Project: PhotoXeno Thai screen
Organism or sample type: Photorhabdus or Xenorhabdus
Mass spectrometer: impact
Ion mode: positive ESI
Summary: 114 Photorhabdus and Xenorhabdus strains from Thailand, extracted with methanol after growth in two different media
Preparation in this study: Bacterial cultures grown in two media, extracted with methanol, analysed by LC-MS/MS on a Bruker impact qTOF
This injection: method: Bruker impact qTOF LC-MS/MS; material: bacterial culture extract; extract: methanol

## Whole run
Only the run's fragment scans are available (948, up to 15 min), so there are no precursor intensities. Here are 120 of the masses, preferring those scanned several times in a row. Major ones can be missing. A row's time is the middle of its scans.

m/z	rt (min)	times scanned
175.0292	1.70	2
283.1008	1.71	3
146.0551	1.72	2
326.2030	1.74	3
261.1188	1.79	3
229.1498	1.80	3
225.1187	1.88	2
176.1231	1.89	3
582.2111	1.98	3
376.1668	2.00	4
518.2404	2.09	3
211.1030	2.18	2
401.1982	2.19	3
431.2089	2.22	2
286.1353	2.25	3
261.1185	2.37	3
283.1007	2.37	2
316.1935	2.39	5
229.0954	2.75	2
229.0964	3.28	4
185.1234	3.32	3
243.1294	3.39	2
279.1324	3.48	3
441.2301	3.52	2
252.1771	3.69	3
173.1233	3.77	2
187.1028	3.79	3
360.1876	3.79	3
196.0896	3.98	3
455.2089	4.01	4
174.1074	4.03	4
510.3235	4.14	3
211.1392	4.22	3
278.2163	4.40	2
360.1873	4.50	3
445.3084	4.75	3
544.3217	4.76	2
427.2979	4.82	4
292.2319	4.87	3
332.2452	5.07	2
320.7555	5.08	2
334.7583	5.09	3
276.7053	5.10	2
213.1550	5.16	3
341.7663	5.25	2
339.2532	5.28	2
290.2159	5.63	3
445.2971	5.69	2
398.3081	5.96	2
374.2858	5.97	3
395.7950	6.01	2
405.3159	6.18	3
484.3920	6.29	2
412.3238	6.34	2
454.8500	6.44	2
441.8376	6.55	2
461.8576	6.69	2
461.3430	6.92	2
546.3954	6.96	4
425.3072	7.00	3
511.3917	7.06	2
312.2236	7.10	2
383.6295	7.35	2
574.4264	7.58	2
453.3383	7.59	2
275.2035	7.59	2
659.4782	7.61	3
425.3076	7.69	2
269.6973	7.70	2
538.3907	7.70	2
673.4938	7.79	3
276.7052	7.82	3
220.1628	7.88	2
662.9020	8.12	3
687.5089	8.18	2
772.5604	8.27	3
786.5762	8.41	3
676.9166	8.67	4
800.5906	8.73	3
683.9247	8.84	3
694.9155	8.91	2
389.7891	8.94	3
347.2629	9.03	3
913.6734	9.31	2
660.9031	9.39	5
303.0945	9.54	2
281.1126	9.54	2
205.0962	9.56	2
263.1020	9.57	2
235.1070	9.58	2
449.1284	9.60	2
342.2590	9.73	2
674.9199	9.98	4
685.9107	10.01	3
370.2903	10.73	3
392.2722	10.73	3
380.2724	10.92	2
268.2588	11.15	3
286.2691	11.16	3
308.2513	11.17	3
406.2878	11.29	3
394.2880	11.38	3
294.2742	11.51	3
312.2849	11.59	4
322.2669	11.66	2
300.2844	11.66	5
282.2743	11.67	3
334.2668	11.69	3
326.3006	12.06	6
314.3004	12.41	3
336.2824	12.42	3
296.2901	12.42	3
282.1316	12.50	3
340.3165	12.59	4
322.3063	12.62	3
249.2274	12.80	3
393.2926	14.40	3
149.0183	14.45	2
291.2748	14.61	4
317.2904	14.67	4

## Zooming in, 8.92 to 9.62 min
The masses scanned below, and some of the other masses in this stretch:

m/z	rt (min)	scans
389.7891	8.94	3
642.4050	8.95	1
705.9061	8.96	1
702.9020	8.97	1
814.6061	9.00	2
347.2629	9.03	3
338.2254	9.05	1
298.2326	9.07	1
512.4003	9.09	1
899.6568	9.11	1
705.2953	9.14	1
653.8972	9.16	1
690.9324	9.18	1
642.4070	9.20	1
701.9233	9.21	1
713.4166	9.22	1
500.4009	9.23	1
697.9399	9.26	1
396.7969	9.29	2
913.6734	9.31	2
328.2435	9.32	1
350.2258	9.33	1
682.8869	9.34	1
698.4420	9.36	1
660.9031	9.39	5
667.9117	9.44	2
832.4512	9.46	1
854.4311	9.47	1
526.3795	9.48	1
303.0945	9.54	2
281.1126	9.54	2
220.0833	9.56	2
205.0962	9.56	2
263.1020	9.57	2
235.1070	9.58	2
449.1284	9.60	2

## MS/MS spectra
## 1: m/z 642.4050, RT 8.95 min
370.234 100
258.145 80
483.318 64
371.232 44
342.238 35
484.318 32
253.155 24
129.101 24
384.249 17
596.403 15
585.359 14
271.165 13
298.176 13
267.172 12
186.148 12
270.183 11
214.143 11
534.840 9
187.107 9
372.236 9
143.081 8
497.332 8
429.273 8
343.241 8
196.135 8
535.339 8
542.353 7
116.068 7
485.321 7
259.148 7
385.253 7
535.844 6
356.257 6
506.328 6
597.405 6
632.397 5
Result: Mass differences fit CH2O2 to 596.403. Low-mass fragments fit 116.068 C5H10NO2+. Candidate ion formulas, none certain: C36H56N3O7+, score 0.08. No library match.

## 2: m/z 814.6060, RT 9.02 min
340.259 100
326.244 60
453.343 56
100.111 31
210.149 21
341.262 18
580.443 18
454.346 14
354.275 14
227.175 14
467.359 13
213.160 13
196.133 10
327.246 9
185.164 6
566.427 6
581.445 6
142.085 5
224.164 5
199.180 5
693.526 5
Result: Tentative composition C45H80N7O6+. Estimated probability 0.51.
Annotated peaks:
227.175 = C12H23N2O2+
224.164 = C13H22NO2+
213.160 = C11H21N2O2+
210.149 = C12H20NO2+
199.180 = C11H23N2O+
196.133 = C11H18NO2+
185.164 = C10H21N2O+
142.085 = C7H12NO2+
100.111 = C6H14N+

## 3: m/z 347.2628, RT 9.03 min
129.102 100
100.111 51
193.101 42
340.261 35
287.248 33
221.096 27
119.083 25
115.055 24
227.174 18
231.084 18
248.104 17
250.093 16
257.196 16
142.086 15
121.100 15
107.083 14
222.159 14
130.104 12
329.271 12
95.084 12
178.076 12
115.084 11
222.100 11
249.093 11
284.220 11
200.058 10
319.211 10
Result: Low-mass fragments fit 115.084 C5H11N2O+, 100.111 C6H14N+. No formula scored well. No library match.

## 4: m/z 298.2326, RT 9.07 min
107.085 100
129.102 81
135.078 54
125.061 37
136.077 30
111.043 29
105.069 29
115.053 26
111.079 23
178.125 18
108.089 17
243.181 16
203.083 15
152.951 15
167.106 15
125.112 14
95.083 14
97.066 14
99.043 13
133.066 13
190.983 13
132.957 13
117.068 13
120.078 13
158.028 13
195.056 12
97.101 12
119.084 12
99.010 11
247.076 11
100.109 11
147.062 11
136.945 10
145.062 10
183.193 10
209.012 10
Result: Low-mass fragments fit 97.101 C7H13+. No formula scored well. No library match.

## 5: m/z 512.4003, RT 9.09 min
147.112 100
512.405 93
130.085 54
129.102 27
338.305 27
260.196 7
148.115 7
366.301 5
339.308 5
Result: Ion C28H54N3O5+, likely [M+H]+ of C28H53N3O5; structure open. Estimated probability 0.83.
Annotated peaks:
512.405 = C28H54N3O5+ (precursor)
366.301 = C22H40NO3+ (loss of C6H14N2O2)
338.305 = C21H40NO2+ (loss of C7H14N2O3)
147.112 = C6H15N2O2+
130.085 = C6H12NO2+

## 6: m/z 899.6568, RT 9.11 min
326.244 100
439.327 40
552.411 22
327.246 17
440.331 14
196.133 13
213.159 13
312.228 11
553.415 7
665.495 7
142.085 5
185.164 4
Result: Tentatively CNC(C(=O)NC(C(=O)N(C)C(C(=O)N(C)C(C(=O)N(C)C(C(=O)N(C)C(C(=O)N(C)C(C(=O)NCCc1ccccc1)C(C)C)C(C)C)C(C)C)C(C)C)C(C)C)C(C)C)C(C)C or a related isomer (C49H86N8O7, [M+H]+). Estimated probability 0.64.
Annotated peaks:
213.159 = C11H21N2O2+
196.133 = C11H18NO2+
185.164 = C10H21N2O+
142.085 = C7H12NO2+

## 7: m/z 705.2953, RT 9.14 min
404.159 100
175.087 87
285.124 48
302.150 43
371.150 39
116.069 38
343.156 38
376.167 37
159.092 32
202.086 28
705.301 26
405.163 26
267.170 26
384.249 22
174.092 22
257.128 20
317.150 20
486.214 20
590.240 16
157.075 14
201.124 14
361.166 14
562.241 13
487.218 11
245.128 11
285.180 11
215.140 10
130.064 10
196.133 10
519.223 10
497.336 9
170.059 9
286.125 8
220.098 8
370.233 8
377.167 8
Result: Ion C39H41N6O7+, likely [M+H]+ of C39H40N6O7; structure open. Estimated probability 0.91.
Candidates for C39H40N6O7 [M+H]+, with the chance of each:
CC1OC(=O)C2CCCN2C(=O)C(Cc2c[nH]c3ccccc23)NC(=O)C(Cc2c[nH]c3cccc(O)c23)NC(=O)C1NC(=O)Cc1ccccc1 (in silico) (0.19)
other (0.81)
Annotated peaks:
705.301 = C39H41N6O7+ (precursor)
590.240 = C34H32N5O5+ (loss of C5H9NO2)
202.086 = C12H12NO2+
196.133 = C11H18NO2+
175.087 = C10H11N2O+
174.092 = C11H12NO+
170.059 = C11H8NO+
159.092 = C10H11N2+
157.075 = C10H9N2+
130.064 = C9H8N+
116.069 = C5H10NO2+

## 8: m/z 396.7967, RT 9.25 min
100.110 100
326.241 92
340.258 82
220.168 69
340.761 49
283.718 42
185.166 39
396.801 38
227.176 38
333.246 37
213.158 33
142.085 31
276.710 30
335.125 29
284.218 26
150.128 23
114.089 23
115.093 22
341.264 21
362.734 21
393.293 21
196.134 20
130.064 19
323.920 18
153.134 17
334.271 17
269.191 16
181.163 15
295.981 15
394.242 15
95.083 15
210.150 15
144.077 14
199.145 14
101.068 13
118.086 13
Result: Low-mass fragments fit 150.128 C10H16N+, 118.086 C5H12NO2+, 100.110 C6H14N+. No formula scored well. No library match.

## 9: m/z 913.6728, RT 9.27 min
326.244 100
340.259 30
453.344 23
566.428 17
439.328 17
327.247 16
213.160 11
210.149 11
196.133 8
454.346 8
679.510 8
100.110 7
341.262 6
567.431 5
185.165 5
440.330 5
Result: Ion C50H89N8O7+, likely [M+H]+ of C50H88N8O7; structure open. A better scan would help confirm this. Estimated probability 0.72.
Candidates for C50H88N8O7 [M+H]+, with the chance of each:
CC(C)C(NC(=O)C(C(C)C)N(C)C)C(=O)N(C)C(C(=O)N(C)C(C(=O)N(C)C(C(=O)N(C)C(C(=O)N(C)C(C(=O)NCCc1ccccc1)C(C)C)C(C)C)C(C)C)C(C)C)C(C)C (in silico) (0.10)
CNC(CC(C)C)C(=O)N(C)C(C(=O)NC(C(=O)N(C)C(C(=O)N(C)C(C(=O)N(C)C(C(=O)N(C)C(C(=O)NCCc1ccccc1)C(C)C)C(C)C)C(C)C)C(C)C)C(C)C)C(C)C (0.05)
other (0.85)
Annotated peaks:
213.160 = C11H21N2O2+
210.149 = C12H20NO2+
196.133 = C11H18NO2+
185.165 = C10H21N2O+
100.110 = C6H14N+

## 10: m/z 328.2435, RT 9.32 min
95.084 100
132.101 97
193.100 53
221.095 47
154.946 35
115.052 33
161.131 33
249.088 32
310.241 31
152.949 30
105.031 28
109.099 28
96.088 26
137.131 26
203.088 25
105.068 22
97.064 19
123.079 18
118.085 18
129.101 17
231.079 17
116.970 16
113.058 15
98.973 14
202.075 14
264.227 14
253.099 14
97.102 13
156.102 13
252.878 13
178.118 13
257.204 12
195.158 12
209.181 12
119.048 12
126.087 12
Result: Tentative composition C18H34NO4+. Estimated probability 0.65.
Annotated peaks:
161.131 = C12H17+
156.102 = C8H14NO2+ (loss of C10H20O2)
137.131 = C10H17+ (loss of C8H17NO4)
132.101 = C6H14NO2+ (loss of C12H20O2)
123.079 = C8H11O+
119.048 = C8H7O+
118.085 = C5H12NO2+
115.052 = C9H7+
113.058 = C6H9O2+
109.099 = C8H13+
105.068 = C8H9+
105.031 = C7H5O+
97.102 = C7H13+
97.064 = C6H9O+
95.084 = C7H11+

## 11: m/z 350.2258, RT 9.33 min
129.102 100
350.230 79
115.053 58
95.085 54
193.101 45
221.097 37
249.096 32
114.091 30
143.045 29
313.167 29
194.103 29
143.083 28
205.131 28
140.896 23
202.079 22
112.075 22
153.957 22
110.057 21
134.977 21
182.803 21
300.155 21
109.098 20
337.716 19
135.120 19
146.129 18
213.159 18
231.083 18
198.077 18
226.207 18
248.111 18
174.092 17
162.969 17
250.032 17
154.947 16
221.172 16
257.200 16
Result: Tentative composition C18H33NNaO4+. Another ion of the same compound would help confirm this. Much of the strong signal is not assigned to this ion.

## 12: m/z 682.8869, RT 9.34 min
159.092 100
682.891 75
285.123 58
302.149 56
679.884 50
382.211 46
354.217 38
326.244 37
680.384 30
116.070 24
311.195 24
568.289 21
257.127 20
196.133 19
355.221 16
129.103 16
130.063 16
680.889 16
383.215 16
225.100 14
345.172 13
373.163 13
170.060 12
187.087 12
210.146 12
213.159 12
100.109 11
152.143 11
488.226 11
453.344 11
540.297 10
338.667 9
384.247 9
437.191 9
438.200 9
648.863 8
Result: Low-mass fragments fit 152.143 C10H18N+, 116.070 C5H10NO2+. No formula scored well. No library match.

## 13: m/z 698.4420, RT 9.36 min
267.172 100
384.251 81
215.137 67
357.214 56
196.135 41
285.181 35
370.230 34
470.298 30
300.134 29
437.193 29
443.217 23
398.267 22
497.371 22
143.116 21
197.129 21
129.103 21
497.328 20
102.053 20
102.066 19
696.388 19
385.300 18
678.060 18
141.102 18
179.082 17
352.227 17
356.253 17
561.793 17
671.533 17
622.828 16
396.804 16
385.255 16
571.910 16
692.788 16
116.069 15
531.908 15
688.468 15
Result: Low-mass fragments fit 116.069 C5H10NO2+, 102.053 C4H8NO2+. No formula scored well. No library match.

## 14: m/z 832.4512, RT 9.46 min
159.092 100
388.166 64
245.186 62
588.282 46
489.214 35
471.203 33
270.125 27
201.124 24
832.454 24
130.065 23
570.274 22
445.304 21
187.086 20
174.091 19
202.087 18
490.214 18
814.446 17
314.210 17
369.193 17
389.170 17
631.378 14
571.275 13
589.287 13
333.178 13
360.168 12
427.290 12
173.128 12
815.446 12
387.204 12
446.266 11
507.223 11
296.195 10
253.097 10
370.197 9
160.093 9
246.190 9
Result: Tentative composition C44H62N7O9+. Estimated probability 0.59.
Annotated peaks:
832.454 = C44H62N7O9+ (precursor)
814.446 = C44H60N7O8+ (loss of H2O)
296.195 = C15H26N3O3+
245.186 = C12H25N2O3+
187.086 = C11H11N2O+
174.091 = C11H12NO+
173.128 = C8H17N2O2+
159.092 = C10H11N2+
130.065 = C9H8N+

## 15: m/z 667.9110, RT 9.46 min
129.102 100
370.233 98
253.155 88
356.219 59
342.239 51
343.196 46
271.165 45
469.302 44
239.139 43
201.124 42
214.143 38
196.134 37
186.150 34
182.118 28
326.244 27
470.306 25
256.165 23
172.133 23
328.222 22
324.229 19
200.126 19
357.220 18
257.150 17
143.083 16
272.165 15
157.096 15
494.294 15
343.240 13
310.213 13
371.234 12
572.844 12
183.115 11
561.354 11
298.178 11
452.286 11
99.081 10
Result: No formula scored well. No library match.

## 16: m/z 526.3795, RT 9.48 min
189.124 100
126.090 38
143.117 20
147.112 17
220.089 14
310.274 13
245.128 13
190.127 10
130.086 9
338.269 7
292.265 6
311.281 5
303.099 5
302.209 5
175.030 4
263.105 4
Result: Tentative composition C28H52N3O6+. Estimated probability 0.51.
Annotated peaks:
338.269 = C20H36NO3+ (loss of C8H16N2O3)
310.274 = C19H36NO2+
302.209 = C14H28N3O4+
292.265 = C19H34NO+
263.105 = C18H15O2+
189.124 = C8H17N2O3+
147.112 = C6H15N2O2+
143.117 = C7H15N2O+
130.086 = C6H12NO2+
126.090 = C7H12NO+

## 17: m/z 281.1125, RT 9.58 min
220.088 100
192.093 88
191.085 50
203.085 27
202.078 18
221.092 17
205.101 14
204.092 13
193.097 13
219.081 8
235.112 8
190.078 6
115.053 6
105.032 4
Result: Likely xenofuranone, COC1=C(c2ccccc2)C(Cc2ccccc2)OC1=O (C18H16O3, [M+H]+). A better scan would help confirm this. Estimated probability 0.72.
Candidates for C18H16O3 [M+H]+, with the chance of each:
xenofuranone, COC1=C(c2ccccc2)C(Cc2ccccc2)OC1=O (0.72)
2-methoxy-5,5-diphenylpenta-2,4-dienoic acid, COC(=CC=C(c1ccccc1)c1ccccc1)C(=O)O (0.03)
other (0.25)
Annotated peaks:
235.112 = C17H15O+ (loss of CH2O2)
219.081 = C16H11O+ (loss of C2H6O2)
205.101 = C16H13+ (loss of C2H4O3)
203.085 = C16H11+ (loss of C2H6O3)
191.085 = C15H11+ (loss of C3H6O3)
115.053 = C9H7+ (loss of C9H10O3)
105.032 = C7H5O+ (loss of C11H12O2)

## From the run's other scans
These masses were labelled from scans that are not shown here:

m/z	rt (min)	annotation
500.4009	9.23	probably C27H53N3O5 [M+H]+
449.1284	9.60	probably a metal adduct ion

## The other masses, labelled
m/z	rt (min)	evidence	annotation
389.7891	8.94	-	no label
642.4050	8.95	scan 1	no label
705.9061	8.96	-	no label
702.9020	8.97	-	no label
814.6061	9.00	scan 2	tentatively C45H80N7O6+
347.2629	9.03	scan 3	no label
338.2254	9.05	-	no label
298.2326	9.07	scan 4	no label
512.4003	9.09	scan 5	probably C28H53N3O5 [M+H]+
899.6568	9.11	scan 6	tentatively CNC(C(=O)NC(C(=O)N(C)C(C(=O)N(C)C(C(=O)N(C)C(C(=O)N(C)C(C(=O)N(C)C(C(=O)NCCc1ccccc1)C(C)C)C(C)C)C(C)C)C(C)C)C(C)C)C(C)C)C(C)C or an isomer, C49H86N8O7 [M+H]+
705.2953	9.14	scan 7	probably C39H40N6O7 [M+H]+
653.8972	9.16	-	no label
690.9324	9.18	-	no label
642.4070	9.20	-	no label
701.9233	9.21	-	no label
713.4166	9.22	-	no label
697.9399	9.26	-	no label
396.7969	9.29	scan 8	no label
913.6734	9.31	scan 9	probably C50H88N8O7 [M+H]+
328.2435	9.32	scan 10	tentatively C18H34NO4+
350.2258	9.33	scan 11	tentatively C18H33NNaO4+ (the spectrum may be mixed)
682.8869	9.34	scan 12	no label
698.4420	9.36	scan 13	no label
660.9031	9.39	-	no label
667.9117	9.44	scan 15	no label
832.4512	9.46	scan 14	tentatively C44H62N7O9+
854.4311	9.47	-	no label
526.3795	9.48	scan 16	tentatively C28H52N3O6+
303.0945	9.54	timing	probably [M+Na]+ of the molecule that gives 281.1126 (likely xenofuranone)
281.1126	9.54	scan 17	likely xenofuranone, C18H16O3 [M+H]+
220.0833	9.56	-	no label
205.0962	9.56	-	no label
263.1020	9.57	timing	probably [M+H-H2O]+ of the molecule that gives 281.1126 (likely xenofuranone)
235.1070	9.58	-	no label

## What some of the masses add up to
- At 9.54 min, 3 masses probably come from one molecule, likely xenofuranone (C18H16O3): 281.1126 [M+H]+, 303.0945 [M+Na]+ and 263.1020 [M+H-H2O]+.